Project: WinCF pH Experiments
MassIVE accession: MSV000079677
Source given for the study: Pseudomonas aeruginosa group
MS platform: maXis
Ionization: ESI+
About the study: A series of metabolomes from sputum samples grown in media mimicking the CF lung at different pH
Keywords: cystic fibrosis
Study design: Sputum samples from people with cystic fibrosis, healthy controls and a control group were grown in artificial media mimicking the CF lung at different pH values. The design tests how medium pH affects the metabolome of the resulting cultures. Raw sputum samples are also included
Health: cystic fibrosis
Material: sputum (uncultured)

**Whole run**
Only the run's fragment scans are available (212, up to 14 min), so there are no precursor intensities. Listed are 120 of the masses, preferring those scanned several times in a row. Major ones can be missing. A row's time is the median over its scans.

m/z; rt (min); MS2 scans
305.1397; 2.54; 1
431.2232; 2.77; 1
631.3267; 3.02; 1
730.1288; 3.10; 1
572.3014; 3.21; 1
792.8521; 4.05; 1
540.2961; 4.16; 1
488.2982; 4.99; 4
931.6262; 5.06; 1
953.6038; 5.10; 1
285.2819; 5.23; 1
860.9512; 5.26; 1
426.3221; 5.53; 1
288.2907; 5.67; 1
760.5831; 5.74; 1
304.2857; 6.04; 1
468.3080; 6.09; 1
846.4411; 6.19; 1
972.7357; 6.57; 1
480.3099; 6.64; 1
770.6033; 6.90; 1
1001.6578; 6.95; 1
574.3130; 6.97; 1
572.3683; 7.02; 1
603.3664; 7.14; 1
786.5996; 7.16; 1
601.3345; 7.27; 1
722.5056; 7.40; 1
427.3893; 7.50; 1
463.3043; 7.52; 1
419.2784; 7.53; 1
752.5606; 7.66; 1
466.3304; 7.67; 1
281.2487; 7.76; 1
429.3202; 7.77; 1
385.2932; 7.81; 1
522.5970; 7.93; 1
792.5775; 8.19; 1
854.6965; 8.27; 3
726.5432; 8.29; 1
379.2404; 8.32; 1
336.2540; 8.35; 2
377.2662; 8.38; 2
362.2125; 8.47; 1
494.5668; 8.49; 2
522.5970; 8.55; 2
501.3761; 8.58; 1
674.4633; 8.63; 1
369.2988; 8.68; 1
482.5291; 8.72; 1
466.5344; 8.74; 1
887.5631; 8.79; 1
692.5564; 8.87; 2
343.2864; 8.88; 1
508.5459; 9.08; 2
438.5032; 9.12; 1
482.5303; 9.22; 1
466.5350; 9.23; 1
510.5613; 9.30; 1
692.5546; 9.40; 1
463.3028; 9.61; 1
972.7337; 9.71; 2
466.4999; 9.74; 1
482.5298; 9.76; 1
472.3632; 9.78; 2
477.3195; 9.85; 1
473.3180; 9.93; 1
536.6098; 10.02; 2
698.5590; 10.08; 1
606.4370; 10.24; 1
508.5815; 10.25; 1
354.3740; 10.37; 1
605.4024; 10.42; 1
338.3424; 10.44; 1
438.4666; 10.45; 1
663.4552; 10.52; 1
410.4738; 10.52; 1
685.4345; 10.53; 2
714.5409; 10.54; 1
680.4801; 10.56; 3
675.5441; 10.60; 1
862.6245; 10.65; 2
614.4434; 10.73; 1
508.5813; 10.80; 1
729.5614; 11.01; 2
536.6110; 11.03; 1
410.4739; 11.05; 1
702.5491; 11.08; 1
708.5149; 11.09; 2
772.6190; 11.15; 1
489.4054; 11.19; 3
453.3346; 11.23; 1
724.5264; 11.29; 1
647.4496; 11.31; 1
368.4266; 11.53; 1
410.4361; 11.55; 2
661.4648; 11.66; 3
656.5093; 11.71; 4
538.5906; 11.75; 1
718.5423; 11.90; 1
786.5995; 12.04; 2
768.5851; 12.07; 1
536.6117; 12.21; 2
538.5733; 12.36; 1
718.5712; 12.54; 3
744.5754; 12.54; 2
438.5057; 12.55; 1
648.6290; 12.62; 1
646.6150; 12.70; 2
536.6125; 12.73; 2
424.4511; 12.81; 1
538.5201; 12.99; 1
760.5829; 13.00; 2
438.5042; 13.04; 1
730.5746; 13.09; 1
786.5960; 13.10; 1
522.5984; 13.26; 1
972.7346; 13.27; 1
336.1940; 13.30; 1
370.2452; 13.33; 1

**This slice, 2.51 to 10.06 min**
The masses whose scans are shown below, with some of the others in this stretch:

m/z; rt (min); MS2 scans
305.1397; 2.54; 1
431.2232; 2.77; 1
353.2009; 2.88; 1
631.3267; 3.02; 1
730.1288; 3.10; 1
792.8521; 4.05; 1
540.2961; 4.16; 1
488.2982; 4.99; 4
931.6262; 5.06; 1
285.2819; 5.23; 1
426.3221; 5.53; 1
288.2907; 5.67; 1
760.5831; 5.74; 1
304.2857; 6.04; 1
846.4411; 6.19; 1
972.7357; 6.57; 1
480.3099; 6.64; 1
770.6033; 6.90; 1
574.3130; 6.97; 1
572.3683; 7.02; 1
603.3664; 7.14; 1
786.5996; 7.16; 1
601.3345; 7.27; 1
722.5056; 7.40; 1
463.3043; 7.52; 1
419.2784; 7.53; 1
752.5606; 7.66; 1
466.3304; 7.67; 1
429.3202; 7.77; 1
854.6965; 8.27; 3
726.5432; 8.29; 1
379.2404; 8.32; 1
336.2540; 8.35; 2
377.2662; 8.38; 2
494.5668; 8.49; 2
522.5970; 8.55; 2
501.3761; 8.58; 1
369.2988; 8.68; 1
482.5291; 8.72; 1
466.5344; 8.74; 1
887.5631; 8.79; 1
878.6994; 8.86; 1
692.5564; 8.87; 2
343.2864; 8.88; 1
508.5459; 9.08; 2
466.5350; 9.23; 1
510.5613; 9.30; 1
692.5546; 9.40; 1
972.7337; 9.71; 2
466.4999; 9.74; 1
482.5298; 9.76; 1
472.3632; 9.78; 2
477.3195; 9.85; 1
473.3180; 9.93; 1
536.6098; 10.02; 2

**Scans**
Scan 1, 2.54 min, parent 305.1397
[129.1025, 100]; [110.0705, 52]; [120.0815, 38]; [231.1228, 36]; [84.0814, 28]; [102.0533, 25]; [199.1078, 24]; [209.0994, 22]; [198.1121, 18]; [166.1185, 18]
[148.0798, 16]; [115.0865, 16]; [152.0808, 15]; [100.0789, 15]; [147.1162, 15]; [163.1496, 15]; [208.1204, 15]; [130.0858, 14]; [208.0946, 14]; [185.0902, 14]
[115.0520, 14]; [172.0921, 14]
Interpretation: By mass alone: 147.1162 C11H15+, 129.1025 C6H13N2O+, 120.0815 C8H10N+, 115.0865 C5H11N2O+, 110.0705 C5H8N3+, 84.0814 C5H10N+. Commonly read as 120.0815 (phenylalanine immonium), 110.0705 (histidine immonium), 84.0814 (lysine or pipecolate immonium), though other structures fit. No formula scored well. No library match.

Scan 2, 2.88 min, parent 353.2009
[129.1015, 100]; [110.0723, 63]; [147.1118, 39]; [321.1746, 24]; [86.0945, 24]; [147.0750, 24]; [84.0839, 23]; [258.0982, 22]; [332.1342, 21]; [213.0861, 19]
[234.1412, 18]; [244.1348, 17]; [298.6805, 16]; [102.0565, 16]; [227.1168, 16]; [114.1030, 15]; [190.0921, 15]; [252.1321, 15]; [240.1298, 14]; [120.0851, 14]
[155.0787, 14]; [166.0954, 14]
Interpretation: Losses from the precursor: CH4O to 321.1746. By mass alone: 147.1118 C6H15N2O2+. No formula scored well. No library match.

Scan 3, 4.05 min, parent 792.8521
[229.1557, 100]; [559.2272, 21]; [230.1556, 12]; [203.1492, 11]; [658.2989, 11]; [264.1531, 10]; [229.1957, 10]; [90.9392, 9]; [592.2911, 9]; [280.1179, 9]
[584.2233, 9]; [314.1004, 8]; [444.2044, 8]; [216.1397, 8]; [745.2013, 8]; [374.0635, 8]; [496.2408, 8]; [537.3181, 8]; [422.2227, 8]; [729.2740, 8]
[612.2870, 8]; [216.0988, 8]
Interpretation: Tentative composition C53H110NO2+. Some main peaks are unassigned, so the spectrum may be mixed.

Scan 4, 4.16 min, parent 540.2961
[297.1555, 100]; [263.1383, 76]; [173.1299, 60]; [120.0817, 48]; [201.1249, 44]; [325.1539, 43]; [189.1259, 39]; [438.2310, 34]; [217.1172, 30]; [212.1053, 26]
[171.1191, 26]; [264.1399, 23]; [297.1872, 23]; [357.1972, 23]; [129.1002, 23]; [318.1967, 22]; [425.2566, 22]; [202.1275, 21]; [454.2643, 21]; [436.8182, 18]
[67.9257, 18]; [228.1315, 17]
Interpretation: By mass alone: 120.0817 C8H10N+. Commonly read as 120.0817 (phenylalanine immonium), though other structures fit. No formula scored well. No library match.

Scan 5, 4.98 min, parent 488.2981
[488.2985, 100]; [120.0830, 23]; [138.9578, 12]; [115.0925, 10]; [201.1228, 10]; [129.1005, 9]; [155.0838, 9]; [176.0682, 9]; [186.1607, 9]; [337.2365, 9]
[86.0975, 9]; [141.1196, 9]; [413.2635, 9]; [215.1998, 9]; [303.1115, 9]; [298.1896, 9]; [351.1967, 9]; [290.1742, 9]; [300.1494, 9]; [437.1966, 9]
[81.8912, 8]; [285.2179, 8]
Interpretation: Tentative composition C26H43NNaO6+. A better scan would help confirm this.

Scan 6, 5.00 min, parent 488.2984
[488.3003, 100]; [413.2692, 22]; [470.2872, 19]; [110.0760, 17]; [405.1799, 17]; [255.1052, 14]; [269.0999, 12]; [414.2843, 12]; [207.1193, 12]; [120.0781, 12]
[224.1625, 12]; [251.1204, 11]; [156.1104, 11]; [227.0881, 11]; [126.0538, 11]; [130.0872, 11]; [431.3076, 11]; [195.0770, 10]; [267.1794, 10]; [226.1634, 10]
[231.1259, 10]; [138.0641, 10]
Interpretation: Tentative composition C26H43NNaO6+. (p = 0.80). Class: Steroids and steroid derivatives.
Annotated peaks: 488.3003: C26H43NNaO6+ precursor; 470.2872: C26H41NNaO5+; 413.2692: C26H37O4+; 267.1794: C12H27O6+; 231.1259: C14H17NO2+•; 227.0881: C9H16NaO5+; 224.1625: C11H23NNaO2+; 195.0770: C12H12NaO+; 130.0872: C6H12NO2+; 126.0538: C6H8NO2+; 120.0781: C6H11NNa+

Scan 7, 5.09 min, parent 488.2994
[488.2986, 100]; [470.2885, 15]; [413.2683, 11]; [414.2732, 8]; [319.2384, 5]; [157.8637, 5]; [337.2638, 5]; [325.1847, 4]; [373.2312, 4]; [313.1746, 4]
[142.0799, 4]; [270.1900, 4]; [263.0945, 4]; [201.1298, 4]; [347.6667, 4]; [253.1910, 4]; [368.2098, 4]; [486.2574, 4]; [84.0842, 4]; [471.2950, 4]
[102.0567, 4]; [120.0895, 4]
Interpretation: The ion is C26H43NNaO6+. A better scan would help confirm this.

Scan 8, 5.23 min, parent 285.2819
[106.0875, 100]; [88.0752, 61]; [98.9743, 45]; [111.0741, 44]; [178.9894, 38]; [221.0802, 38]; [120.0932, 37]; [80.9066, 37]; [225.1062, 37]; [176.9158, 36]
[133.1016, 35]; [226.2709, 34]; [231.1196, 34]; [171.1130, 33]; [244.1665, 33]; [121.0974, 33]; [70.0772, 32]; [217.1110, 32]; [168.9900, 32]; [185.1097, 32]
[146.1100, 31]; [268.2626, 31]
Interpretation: No formula scored well. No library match.

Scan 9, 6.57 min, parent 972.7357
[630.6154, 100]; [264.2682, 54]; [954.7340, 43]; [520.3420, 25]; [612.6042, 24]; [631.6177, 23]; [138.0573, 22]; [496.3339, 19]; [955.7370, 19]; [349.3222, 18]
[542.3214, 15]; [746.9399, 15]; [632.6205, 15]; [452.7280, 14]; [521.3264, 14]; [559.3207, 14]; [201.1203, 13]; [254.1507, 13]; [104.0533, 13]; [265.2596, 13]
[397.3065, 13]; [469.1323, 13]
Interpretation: [M+H]+ of Hex2Cer 42:2;O2, C54H101NO13.

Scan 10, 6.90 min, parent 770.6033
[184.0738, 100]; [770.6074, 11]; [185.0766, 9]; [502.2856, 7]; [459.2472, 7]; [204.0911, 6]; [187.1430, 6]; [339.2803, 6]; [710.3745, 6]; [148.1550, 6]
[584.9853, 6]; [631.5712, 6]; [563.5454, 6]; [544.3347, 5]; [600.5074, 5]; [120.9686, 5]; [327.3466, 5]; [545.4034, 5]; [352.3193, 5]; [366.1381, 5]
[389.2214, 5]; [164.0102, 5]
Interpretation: Level 3: PC O-36:3 | C44H84NO7P | [M+H]+.
Annotated peaks: 770.6074: C44H85NO7P+ precursor; 600.5074: C35H71NO4P+; 459.2472: C23H40O7P+; 389.2214: C23H34O3P+; 352.3193: C22H42NO2+; 184.0738: C5H15NO4P+; 164.0102: C4H7NO4P+; 120.9686: C2H2O4P+

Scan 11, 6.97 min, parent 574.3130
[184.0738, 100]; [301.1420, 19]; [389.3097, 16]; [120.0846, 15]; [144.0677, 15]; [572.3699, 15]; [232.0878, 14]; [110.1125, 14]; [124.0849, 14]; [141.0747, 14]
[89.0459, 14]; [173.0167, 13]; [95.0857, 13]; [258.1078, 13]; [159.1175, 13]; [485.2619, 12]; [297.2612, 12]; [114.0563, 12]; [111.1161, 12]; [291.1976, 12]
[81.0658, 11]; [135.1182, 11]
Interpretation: Tentative composition C28H49NO9P+.

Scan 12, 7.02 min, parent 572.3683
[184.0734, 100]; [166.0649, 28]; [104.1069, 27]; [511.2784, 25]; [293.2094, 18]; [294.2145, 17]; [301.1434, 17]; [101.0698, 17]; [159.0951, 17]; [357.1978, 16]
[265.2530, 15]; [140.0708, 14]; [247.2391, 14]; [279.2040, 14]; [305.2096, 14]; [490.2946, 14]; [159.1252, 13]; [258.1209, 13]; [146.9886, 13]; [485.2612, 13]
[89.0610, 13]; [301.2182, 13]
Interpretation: Level 3: LPC 22:4 | C30H54NO7P | [M+H]+.
Annotated peaks: 490.2946: C24H45NO7P+; 305.2096: C19H29O3+; 301.1434: C18H21O4+; 293.2094: C18H29O3+; 265.2530: C18H33O+; 184.0734: C5H15NO4P+; 166.0649: C12H8N+; 140.0708: C7H10NO2+; 104.1069: C5H14NO+

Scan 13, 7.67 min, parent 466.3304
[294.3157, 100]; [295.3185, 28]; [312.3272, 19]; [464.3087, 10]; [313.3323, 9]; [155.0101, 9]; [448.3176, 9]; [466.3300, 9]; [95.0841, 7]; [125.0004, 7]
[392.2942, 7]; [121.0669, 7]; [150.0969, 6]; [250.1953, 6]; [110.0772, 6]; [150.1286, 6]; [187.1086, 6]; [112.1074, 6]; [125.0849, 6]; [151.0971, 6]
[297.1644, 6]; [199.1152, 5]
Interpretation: The ion is C23H49NO6P+. (p = 0.98).
Annotated peaks: 466.3300: C23H49NO6P+ precursor; 448.3176: C23H47NO5P+; 392.2942: C20H43NO4P+; 312.3272: C20H42NO+; 294.3157: C20H40N+; 155.0101: C3H8O5P+; 150.1286: C10H16N+; 125.0004: C2H6O4P+

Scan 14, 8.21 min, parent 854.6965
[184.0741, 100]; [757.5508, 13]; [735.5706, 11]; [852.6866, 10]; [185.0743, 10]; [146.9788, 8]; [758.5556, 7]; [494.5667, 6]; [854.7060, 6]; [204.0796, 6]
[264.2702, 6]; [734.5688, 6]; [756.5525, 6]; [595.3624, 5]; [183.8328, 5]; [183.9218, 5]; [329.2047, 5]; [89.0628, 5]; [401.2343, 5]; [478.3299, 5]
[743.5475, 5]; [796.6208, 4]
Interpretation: Tentative composition C50H97NO7P+. A better scan would help confirm this. (p = 0.70).
Annotated peaks: 854.7060: C50H97NO7P+ precursor; 796.6208: C46H87NO7P+; 494.5667: C34H72N+; 478.3299: C24H49NO6P+; 204.0796: C15H10N+; 184.0741: C5H15NO4P+

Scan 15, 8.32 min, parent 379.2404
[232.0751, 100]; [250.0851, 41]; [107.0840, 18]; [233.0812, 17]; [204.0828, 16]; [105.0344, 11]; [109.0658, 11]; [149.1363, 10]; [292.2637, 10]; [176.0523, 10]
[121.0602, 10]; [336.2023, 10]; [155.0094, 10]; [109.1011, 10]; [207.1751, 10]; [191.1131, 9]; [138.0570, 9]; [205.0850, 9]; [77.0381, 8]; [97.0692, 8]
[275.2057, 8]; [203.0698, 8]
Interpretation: By mass alone: 109.1011 C8H13+, 77.0381 C6H5+. No formula scored well. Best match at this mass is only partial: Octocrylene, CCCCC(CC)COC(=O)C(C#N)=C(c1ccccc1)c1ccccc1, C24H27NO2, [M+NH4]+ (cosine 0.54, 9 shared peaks).

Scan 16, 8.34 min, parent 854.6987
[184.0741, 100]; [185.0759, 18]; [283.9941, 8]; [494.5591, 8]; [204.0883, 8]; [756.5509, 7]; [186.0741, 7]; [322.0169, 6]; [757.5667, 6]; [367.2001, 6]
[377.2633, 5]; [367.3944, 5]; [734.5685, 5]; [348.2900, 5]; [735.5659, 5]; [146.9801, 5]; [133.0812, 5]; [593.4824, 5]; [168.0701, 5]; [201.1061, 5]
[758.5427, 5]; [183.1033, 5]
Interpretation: Likely the lipid PC O-42:3 (C50H96NO7P, [M+H]+). (p = 0.74).
Annotated peaks: 367.3944: C25H51O+; 348.2900: C22H38NO2+; 184.0741: C5H15NO4P+

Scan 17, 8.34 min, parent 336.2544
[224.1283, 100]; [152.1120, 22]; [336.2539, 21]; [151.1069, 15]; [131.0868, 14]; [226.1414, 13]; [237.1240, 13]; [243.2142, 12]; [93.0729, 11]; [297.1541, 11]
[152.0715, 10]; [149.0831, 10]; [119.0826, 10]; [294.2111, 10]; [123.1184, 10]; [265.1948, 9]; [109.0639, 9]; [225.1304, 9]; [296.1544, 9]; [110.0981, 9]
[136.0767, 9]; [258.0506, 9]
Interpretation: The ion is C20H34NO3+.

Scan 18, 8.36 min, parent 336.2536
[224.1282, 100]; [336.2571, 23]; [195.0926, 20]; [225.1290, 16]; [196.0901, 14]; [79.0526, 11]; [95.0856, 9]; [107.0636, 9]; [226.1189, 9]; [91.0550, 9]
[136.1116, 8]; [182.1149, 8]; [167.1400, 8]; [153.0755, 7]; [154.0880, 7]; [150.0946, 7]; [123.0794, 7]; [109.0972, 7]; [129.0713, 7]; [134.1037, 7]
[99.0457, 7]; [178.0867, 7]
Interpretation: Likely formula C20H33NO3 ([M+H]+, ion C20H34NO3+). (p = 0.90).
Annotated peaks: 224.1282: C12H18NO3+; 178.0867: C10H12NO2+; 136.1116: C9H14N+; 123.0794: C8H11O+; 95.0856: C7H11+; 91.0550: C7H7+

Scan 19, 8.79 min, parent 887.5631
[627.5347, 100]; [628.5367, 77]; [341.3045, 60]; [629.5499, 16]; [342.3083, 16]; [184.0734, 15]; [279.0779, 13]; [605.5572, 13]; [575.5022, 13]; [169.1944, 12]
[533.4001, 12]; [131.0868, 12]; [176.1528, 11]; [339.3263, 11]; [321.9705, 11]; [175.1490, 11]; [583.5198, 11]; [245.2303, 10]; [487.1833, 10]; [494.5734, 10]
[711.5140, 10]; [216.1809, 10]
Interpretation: Likely the lipid PI 38:4 (C47H83O13P, [M+H]+). (p = 0.74).
Annotated peaks: 629.5499: C41H73O4+; 627.5347: C41H71O4+; 583.5198: C36H72O3P+; 575.5022: C37H67O4+; 341.3045: C21H41O3+; 339.3263: C22H43O2+; 321.9705: C9H7O11P+•; 279.0779: C14H16O4P+; 175.1490: C13H19+; 169.1944: C12H25+

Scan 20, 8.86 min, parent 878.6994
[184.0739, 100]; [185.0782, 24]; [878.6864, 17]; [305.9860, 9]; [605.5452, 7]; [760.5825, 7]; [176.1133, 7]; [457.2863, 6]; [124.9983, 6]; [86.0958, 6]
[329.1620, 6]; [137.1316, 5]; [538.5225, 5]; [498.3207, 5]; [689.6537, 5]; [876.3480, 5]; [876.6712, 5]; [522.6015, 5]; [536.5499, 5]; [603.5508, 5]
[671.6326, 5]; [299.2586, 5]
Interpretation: Likely the lipid PC O-44:5 (C52H96NO7P, [M+H]+). (p = 0.84).
Annotated peaks: 689.6537: C42H90O4P+; 671.6326: C45H83O3+; 299.2586: C18H35O3+; 184.0739: C5H15NO4P+; 137.1316: C10H17+; 86.0958: C5H12N+

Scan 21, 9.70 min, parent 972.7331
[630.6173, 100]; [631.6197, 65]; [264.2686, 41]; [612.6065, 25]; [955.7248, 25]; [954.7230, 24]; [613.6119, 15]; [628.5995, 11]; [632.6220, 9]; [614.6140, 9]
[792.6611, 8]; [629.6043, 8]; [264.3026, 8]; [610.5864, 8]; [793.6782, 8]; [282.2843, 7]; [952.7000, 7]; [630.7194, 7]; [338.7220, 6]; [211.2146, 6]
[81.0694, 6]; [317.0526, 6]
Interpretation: Likely formula C54H101NO13 ([M+H]+, ion C54H102NO13+). (p = 0.94).
Annotated peaks: 955.7248: C54H101NO12+•; 954.7230: C54H100NO12+; 793.6782: C45H93O10+; 630.6173: C42H80NO2+; 629.6043: C39H81O5+; 613.6119: C39H81O4+; 612.6065: C42H78NO+; 264.2686: C18H34N+; 81.0694: C6H9+

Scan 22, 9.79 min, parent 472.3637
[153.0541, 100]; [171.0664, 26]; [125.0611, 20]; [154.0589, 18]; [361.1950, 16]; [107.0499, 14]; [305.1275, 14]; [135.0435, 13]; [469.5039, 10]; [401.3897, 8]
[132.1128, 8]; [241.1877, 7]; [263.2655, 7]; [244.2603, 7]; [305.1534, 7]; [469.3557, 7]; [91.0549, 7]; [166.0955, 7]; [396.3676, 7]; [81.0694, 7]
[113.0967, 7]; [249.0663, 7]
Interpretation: By mass alone: 132.1128 C5H14N3O+, 113.0967 C7H13O+, 107.0499 C7H7O+, 91.0549 C7H7+, 81.0694 C6H9+. No formula scored well. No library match.

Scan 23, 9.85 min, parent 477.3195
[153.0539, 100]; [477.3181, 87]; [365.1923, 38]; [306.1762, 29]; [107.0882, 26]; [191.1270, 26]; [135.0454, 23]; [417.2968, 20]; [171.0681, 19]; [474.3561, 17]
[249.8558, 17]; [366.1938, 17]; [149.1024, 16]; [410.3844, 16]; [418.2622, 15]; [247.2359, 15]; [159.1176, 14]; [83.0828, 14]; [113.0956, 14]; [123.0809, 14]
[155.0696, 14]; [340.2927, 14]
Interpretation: Tentative composition C28H45O6+.

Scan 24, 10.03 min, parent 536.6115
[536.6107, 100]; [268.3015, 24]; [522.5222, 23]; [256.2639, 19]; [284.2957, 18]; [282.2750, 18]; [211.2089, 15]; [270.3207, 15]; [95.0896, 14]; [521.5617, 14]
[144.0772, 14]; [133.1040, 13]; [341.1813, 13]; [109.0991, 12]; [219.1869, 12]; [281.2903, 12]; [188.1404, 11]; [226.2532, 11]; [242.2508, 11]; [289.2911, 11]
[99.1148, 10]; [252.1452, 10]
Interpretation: Tentative composition C37H78N+. Some main peaks are unassigned, so the spectrum may be mixed.

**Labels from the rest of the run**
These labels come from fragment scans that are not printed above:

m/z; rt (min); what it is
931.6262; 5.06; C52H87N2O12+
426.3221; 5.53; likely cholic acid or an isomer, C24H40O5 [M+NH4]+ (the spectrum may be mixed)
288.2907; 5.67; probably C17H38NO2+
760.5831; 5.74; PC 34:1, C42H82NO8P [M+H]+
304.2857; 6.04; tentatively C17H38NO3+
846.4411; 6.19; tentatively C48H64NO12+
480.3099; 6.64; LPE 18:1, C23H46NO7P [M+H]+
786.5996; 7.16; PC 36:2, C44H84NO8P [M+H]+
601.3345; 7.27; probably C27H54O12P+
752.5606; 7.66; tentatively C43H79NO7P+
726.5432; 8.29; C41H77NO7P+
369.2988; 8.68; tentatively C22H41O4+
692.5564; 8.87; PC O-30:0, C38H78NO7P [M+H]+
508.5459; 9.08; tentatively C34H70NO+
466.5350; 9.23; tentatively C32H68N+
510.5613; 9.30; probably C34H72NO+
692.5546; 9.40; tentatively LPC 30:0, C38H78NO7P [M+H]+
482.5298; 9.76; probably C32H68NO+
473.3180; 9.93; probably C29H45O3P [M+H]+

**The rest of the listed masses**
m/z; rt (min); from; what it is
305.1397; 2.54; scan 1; unknown
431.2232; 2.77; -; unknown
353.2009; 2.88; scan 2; unknown
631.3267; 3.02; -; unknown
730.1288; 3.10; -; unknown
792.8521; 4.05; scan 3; tentatively C53H110NO2+ (the spectrum may be mixed)
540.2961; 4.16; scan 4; unknown
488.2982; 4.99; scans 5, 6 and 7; tentatively C26H43NNaO6+
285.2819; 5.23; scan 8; unknown
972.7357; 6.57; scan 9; likely Hex2Cer 42:2;O2, C54H101NO13 [M+H]+
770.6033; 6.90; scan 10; PC O-36:3, C44H84NO7P [M+H]+
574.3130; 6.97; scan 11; tentatively C28H49NO9P+
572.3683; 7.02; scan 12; LPC 22:4, C30H54NO7P [M+H]+
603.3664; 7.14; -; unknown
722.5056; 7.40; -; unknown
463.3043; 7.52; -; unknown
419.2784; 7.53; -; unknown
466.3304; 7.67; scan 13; C23H49NO6P+
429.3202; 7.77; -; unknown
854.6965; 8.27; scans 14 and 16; likely PC O-42:3, C50H96NO7P [M+H]+
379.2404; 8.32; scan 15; unknown
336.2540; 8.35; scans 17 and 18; probably C20H33NO3 [M+H]+
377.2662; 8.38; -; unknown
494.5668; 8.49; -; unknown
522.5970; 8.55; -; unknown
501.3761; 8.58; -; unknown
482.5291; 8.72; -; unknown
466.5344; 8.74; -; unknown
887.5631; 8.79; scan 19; likely PI 38:4, C47H83O13P [M+H]+
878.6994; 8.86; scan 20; likely PC O-44:5, C52H96NO7P [M+H]+
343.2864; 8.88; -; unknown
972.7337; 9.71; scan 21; probably C54H101NO13 [M+H]+
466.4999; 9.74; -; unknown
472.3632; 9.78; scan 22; unknown
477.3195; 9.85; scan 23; tentatively C28H45O6+
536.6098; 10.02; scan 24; tentatively C37H78N+ (the spectrum may be mixed)